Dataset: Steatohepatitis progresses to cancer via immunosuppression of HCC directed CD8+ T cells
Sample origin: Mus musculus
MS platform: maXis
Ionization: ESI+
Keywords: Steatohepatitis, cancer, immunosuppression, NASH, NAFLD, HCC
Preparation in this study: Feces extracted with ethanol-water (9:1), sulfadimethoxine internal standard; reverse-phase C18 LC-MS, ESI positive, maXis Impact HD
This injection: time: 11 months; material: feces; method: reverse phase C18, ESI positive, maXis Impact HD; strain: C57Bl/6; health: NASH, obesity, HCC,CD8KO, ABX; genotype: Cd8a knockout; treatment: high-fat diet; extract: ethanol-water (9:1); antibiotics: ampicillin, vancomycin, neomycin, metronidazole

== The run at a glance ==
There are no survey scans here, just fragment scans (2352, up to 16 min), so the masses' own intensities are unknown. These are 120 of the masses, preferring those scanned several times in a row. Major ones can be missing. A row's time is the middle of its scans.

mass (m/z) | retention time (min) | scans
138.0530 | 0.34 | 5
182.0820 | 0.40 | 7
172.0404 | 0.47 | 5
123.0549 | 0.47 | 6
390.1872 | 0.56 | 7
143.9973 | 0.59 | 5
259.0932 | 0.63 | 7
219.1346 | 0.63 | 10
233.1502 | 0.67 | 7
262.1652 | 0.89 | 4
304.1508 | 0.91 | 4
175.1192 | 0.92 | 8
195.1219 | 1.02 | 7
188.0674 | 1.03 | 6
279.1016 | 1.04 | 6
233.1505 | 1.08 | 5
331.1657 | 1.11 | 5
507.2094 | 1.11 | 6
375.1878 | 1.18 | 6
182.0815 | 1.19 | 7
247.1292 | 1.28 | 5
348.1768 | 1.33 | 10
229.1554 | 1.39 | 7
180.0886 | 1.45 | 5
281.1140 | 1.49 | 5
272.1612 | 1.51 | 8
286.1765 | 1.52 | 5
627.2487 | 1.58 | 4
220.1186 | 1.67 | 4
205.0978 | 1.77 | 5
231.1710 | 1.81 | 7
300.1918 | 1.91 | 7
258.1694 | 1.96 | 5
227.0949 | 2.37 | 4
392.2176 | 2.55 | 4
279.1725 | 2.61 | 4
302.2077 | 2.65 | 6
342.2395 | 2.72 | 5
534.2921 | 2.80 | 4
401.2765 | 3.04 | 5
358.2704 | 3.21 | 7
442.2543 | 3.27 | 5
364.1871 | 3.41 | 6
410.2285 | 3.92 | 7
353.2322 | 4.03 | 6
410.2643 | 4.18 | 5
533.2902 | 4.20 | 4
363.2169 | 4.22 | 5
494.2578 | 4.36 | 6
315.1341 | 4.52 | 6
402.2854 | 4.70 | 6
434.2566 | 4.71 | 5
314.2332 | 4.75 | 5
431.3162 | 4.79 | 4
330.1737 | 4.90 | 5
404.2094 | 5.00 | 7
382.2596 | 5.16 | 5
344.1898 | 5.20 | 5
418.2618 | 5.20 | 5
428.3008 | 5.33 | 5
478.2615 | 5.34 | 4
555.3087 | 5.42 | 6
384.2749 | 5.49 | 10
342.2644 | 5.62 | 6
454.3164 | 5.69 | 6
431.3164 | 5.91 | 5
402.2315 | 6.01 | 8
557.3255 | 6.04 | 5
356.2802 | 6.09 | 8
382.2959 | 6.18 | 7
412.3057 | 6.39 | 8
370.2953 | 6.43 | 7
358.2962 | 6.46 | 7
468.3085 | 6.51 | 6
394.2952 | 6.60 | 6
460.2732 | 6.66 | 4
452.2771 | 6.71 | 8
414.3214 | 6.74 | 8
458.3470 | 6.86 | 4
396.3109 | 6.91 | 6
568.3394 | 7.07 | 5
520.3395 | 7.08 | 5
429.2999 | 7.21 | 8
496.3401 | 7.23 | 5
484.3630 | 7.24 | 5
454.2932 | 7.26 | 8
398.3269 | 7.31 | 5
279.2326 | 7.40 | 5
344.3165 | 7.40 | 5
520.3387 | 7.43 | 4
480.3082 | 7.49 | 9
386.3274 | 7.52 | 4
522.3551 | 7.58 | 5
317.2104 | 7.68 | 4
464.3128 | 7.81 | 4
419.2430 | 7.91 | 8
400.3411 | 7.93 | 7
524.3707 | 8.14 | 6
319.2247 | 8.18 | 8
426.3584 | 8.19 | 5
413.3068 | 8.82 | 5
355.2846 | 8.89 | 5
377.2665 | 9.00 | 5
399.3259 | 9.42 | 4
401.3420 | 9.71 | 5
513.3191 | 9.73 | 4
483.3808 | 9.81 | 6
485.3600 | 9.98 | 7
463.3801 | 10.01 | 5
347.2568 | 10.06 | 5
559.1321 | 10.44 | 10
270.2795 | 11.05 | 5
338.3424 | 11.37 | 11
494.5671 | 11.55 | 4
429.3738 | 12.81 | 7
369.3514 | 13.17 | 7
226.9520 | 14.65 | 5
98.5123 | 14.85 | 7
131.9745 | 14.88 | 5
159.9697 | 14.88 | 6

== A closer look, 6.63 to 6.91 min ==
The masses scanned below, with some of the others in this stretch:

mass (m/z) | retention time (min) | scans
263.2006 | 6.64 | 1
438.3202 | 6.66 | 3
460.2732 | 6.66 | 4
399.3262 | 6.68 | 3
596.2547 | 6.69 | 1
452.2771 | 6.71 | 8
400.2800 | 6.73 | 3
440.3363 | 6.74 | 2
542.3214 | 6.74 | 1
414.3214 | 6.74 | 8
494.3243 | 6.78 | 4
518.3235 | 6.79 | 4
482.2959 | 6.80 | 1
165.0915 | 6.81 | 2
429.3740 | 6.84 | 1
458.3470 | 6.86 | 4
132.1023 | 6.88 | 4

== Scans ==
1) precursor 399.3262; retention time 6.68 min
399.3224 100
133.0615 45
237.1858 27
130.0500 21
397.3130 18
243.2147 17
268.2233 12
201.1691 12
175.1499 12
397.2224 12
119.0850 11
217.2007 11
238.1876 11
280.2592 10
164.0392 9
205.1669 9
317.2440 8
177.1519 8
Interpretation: Ion formula probably C27H43O2+.

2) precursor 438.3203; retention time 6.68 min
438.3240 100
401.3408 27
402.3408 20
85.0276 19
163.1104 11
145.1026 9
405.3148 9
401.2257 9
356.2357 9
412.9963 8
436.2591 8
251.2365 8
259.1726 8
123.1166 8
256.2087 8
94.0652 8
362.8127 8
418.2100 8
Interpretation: Ion formula probably C25H44NO5+. This scan alone may not settle the call.

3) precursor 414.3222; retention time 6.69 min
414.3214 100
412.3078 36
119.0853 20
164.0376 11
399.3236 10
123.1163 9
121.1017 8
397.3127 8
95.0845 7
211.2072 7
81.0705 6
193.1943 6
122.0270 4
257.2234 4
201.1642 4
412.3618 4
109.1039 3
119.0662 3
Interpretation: Ion formula probably C23H44NO5+. The call may need more than this one scan.

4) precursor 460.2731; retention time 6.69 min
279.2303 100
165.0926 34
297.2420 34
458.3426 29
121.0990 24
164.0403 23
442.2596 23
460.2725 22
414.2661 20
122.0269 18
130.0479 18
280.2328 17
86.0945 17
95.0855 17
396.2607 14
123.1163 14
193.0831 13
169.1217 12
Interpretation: Ion formula probably C23H42NO6S+. (p = 0.60).
Peak formulas, by exact mass:
  460.2725: precursor
  442.2596: C23H40NO5S+
  414.2661: C22H40NO4S+
  396.2607: C22H38NO3S+
  297.2420: C18H33O3+
  279.2303: C18H31O2+
  169.1217: C10H17O2+
  123.1163: C9H15+
  122.0269: C3H8NO2S+
  95.0855: C7H11+

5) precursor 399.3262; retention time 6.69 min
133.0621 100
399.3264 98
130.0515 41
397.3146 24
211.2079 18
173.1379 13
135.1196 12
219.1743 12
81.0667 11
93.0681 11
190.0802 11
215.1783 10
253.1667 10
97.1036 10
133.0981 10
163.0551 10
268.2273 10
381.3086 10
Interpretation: Ion formula probably C27H43O2+. This scan alone may not settle the call. Much of the strong signal is not assigned to this ion.

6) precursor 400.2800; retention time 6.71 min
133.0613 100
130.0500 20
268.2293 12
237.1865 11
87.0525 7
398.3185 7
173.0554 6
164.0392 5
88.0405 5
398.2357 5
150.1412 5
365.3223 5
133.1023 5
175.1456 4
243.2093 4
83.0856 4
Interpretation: [M+H]+ of C20H37N3O5; probably CCCCCCCCCCCCCC(=O)NCC(=O)NC(CC(N)=O)C(=O)O or a near isomer. (p = 0.71).
Peak formulas, by exact mass:
  268.2293: C16H30NO2+
  243.2093: C18H27+
  237.1865: C15H25O2+
  175.1456: C8H19N2O2+
  173.0554: C6H9N2O4+
  133.1023: C10H13+
  133.0613: C4H9N2O3+
  130.0500: C5H8NO3+
  88.0405: C3H6NO2+
  83.0856: C6H11+

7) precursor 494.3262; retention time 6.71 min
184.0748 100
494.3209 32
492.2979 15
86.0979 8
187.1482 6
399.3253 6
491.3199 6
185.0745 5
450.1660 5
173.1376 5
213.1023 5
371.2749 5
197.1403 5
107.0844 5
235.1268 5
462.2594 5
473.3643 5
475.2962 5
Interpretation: Tentatively the lipid LPC 16:1 (C24H48NO7P, [M+H]+). (p = 0.58).
Peak formulas, by exact mass:
  494.3209: precursor
  187.1482: C14H19+
  107.0844: C8H11+
  86.0979: C5H12N+

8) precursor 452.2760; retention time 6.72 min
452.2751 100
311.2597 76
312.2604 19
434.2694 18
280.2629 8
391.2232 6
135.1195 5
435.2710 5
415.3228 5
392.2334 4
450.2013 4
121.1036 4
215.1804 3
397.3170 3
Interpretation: [M+H]+ of LPE 16:1, C21H42NO7P (rule-based lipid annotation).
Peak formulas, by exact mass:
  452.2751: precursor
  434.2694: C21H41NO6P+
  391.2232: C19H36O6P+
  311.2597: C19H35O3+
  280.2629: C18H34NO+
  215.1804: C16H23+

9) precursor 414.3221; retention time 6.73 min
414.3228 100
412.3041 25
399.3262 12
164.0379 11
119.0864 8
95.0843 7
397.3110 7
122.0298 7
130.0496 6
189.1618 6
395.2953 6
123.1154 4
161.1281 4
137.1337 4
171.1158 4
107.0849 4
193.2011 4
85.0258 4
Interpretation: Ion formula probably C23H44NO5+. The call may need more than this one scan.

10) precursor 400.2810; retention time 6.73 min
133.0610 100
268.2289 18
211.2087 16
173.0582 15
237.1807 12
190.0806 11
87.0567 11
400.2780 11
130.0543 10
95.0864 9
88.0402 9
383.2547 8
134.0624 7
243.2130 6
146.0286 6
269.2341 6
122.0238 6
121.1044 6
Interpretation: Tentatively CCCCCCCCCCCCCC(=O)NCC(=O)NC(CC(N)=O)C(=O)O or a related isomer (C20H37N3O5, [M+H]+). (p = 0.59). Class: Carboxylic acids and derivatives.
Peak formulas, by exact mass:
  400.2780: precursor
  383.2547: C20H35N2O5+
  268.2289: C16H30NO2+
  243.2130: C18H27+
  237.1807: C10H25N2O4+
  190.0806: C6H12N3O4+
  133.0610: C4H9N2O3+
  122.0238: C6H4NO2+
  95.0864: C7H11+
  88.0402: C3H6NO2+
  87.0567: C3H7N2O+

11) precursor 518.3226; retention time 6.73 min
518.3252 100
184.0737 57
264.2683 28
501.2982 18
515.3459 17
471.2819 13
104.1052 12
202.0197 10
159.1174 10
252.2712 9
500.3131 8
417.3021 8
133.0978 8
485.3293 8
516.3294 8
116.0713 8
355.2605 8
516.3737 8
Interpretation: Ion formula probably C26H49NO7P+. (p = 0.58). Class: Glycerophospholipids.
Peak formulas, by exact mass:
  518.3252: precursor
  501.2982: C26H46O7P+
  500.3131: C26H47NO6P+
  471.2819: C25H44O6P+
  417.3021: C26H41O4+
  264.2683: C18H34N+
  252.2712: C17H34N+
  159.1174: C12H15+
  116.0713: C5H10NO2+
  104.1052: C5H14NO+

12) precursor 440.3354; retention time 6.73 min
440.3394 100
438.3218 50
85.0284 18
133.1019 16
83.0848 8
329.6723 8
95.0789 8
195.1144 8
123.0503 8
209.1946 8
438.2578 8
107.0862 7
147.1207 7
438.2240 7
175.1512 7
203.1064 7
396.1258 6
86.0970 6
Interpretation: Ion formula probably C25H46NO5+. This scan alone may not settle the call.

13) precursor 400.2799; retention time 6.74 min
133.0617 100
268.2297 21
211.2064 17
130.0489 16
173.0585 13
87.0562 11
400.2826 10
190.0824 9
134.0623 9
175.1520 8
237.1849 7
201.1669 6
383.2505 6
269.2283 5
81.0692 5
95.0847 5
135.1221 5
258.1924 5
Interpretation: Tentatively CCCCCCCCCCCCCC(=O)NCC(=O)NC(CC(N)=O)C(=O)O or a related isomer (C20H37N3O5, [M+H]+). (p = 0.66). Class: Carboxylic acids and derivatives.
Peak formulas, by exact mass:
  400.2826: precursor
  383.2505: C20H35N2O5+
  268.2297: C16H30NO2+
  237.1849: C15H25O2+
  211.2064: C14H27O+
  190.0824: C6H12N3O4+
  133.0617: C4H9N2O3+
  130.0489: C5H8NO3+
  95.0847: C7H11+
  87.0562: C3H7N2O+
  81.0692: C6H9+

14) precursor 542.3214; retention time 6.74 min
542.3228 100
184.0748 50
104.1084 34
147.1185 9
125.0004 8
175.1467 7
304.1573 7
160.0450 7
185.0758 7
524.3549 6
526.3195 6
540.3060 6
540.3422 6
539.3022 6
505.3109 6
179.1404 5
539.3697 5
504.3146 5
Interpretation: lysophosphatidylcholine; LPC 20:5; C28H48NO7P; [M+H]+. The chain is known only by its carbons and double bonds.
Peak formulas, by exact mass:
  542.3228: precursor
  175.1467: C13H19+
  147.1185: C11H15+
  125.0004: C2H6O4P+
  104.1084: C5H14NO+

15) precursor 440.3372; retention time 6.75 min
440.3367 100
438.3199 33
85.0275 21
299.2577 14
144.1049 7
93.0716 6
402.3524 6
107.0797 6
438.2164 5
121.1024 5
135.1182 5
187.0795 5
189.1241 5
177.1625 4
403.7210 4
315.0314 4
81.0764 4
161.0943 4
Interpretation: Ion formula probably C25H46NO5+.

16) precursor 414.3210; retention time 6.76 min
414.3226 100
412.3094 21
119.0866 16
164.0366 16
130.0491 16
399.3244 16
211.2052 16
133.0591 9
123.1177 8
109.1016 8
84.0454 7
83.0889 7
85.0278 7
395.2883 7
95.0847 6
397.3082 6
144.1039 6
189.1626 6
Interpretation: Ion formula probably C23H44NO5+. The call may need more than this one scan.

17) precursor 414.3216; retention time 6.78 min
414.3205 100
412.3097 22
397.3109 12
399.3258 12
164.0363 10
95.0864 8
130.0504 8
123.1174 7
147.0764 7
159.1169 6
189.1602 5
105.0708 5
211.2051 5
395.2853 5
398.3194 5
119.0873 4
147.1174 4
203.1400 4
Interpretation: Fragments with one fitting formula: 147.1174 C11H15+, 123.1174 C9H15+, 95.0864 C7H11+.

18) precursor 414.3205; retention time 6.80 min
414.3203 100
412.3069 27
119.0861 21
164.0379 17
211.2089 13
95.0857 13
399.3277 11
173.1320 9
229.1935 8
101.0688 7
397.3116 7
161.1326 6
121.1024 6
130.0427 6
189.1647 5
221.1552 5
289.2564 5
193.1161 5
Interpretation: Ion formula probably C23H44NO5+. This ion alone may not settle the call.

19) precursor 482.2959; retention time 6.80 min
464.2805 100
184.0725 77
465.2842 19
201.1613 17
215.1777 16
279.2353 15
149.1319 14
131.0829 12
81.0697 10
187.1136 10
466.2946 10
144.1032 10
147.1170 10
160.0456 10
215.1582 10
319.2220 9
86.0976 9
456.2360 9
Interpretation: Fragments with one fitting formula: 144.1032 C7H14NO2+, 86.0976 C5H12N+.

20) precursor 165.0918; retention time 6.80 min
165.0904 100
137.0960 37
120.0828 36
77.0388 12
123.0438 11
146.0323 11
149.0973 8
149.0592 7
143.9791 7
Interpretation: Mass differences fit CO to 137.0960, C3H6 to 123.0438. Fragments with one fitting formula: 77.0388 C6H5+.

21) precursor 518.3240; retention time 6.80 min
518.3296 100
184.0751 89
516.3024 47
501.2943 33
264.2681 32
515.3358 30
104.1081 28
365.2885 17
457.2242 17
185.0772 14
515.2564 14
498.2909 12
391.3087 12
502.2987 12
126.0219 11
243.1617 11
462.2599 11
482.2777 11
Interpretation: Ion formula probably C26H49NO7P+. (p = 0.58).
Peak formulas, by exact mass:
  518.3296: precursor
  501.2943: C26H46O7P+
  462.2599: C22H41NO7P+
  264.2681: C18H34N+
  104.1081: C5H14NO+

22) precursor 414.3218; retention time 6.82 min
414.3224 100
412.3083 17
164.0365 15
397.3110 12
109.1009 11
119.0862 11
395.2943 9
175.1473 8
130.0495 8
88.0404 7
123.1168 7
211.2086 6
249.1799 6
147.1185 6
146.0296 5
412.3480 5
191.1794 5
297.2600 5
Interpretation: Ion formula probably C23H44NO5+. The call may need more than this one scan.

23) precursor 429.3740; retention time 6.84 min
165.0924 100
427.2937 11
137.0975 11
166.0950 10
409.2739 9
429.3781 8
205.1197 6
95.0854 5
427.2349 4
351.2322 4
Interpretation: Ion formula probably C29H49O2+. This scan alone may not settle the call. (p = 0.73).
Peak formulas, by exact mass:
  165.0924: C10H13O2+
  137.0975: C9H13O+
  95.0854: C7H11+

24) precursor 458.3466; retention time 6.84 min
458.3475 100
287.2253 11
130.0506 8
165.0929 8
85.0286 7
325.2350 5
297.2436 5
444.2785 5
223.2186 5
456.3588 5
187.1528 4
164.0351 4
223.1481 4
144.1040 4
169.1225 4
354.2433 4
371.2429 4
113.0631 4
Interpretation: Ion formula probably C25H48NO6+. This scan alone may not settle the call.

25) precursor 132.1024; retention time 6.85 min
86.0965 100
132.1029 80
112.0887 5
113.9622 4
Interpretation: Tentatively Leucine, CC(C)CC(N)C(=O)O or a related isomer (C6H13NO2, [M+H]+). (p = 0.60). Class: Carboxylic acids and derivatives. This scan alone may not settle the call.
Peak formulas, by exact mass:
  132.1029: precursor
  86.0965: C5H12N+

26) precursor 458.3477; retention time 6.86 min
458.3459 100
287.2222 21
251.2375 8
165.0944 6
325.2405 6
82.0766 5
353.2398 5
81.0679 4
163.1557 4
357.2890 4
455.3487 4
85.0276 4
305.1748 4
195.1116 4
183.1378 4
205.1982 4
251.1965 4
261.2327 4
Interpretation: Ion formula probably C25H48NO6+. This scan alone may not settle the call.

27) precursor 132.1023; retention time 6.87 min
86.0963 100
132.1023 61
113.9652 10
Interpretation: Tentatively Leucine, CC(C)CC(N)C(=O)O or a related isomer (C6H13NO2, [M+H]+). (p = 0.64). Class: Carboxylic acids and derivatives.
Peak formulas, by exact mass:
  132.1023: precursor
  86.0963: C5H12N+

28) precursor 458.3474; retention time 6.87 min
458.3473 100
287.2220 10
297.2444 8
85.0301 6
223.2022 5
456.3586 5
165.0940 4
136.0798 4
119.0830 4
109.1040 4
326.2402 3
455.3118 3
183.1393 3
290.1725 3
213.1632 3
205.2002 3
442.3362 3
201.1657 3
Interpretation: Ion formula probably C25H48NO6+. This scan alone may not settle the call.

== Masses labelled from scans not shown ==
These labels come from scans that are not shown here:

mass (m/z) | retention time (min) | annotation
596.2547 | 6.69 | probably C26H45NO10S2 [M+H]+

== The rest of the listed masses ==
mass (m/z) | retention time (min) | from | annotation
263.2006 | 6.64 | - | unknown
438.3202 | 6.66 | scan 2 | tentatively C25H44NO5+
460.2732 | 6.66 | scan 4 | tentatively C23H42NO6S+
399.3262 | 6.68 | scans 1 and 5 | tentatively C27H43O2+
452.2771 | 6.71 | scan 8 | LPE 16:1, C21H42NO7P [M+H]+
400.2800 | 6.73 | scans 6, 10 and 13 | likely CCCCCCCCCCCCCC(=O)NCC(=O)NC(CC(N)=O)C(=O)O or an isomer, C20H37N3O5 [M+H]+
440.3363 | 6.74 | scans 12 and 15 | tentatively C25H46NO5+
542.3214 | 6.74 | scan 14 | LPC 20:5, C28H48NO7P [M+H]+
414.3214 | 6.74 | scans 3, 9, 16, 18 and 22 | tentatively C23H44NO5+
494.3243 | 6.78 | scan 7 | tentatively LPC 16:1, C24H48NO7P [M+H]+
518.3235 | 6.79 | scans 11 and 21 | tentatively C26H49NO7P+
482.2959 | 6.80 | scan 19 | unknown
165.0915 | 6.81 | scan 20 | unknown
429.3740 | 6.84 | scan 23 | tentatively C29H49O2+
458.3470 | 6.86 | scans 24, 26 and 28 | tentatively C25H48NO6+
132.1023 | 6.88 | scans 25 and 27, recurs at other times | tentatively Leucine or an isomer, C6H13NO2 [M+H]+ (perhaps background, or a peak's tail)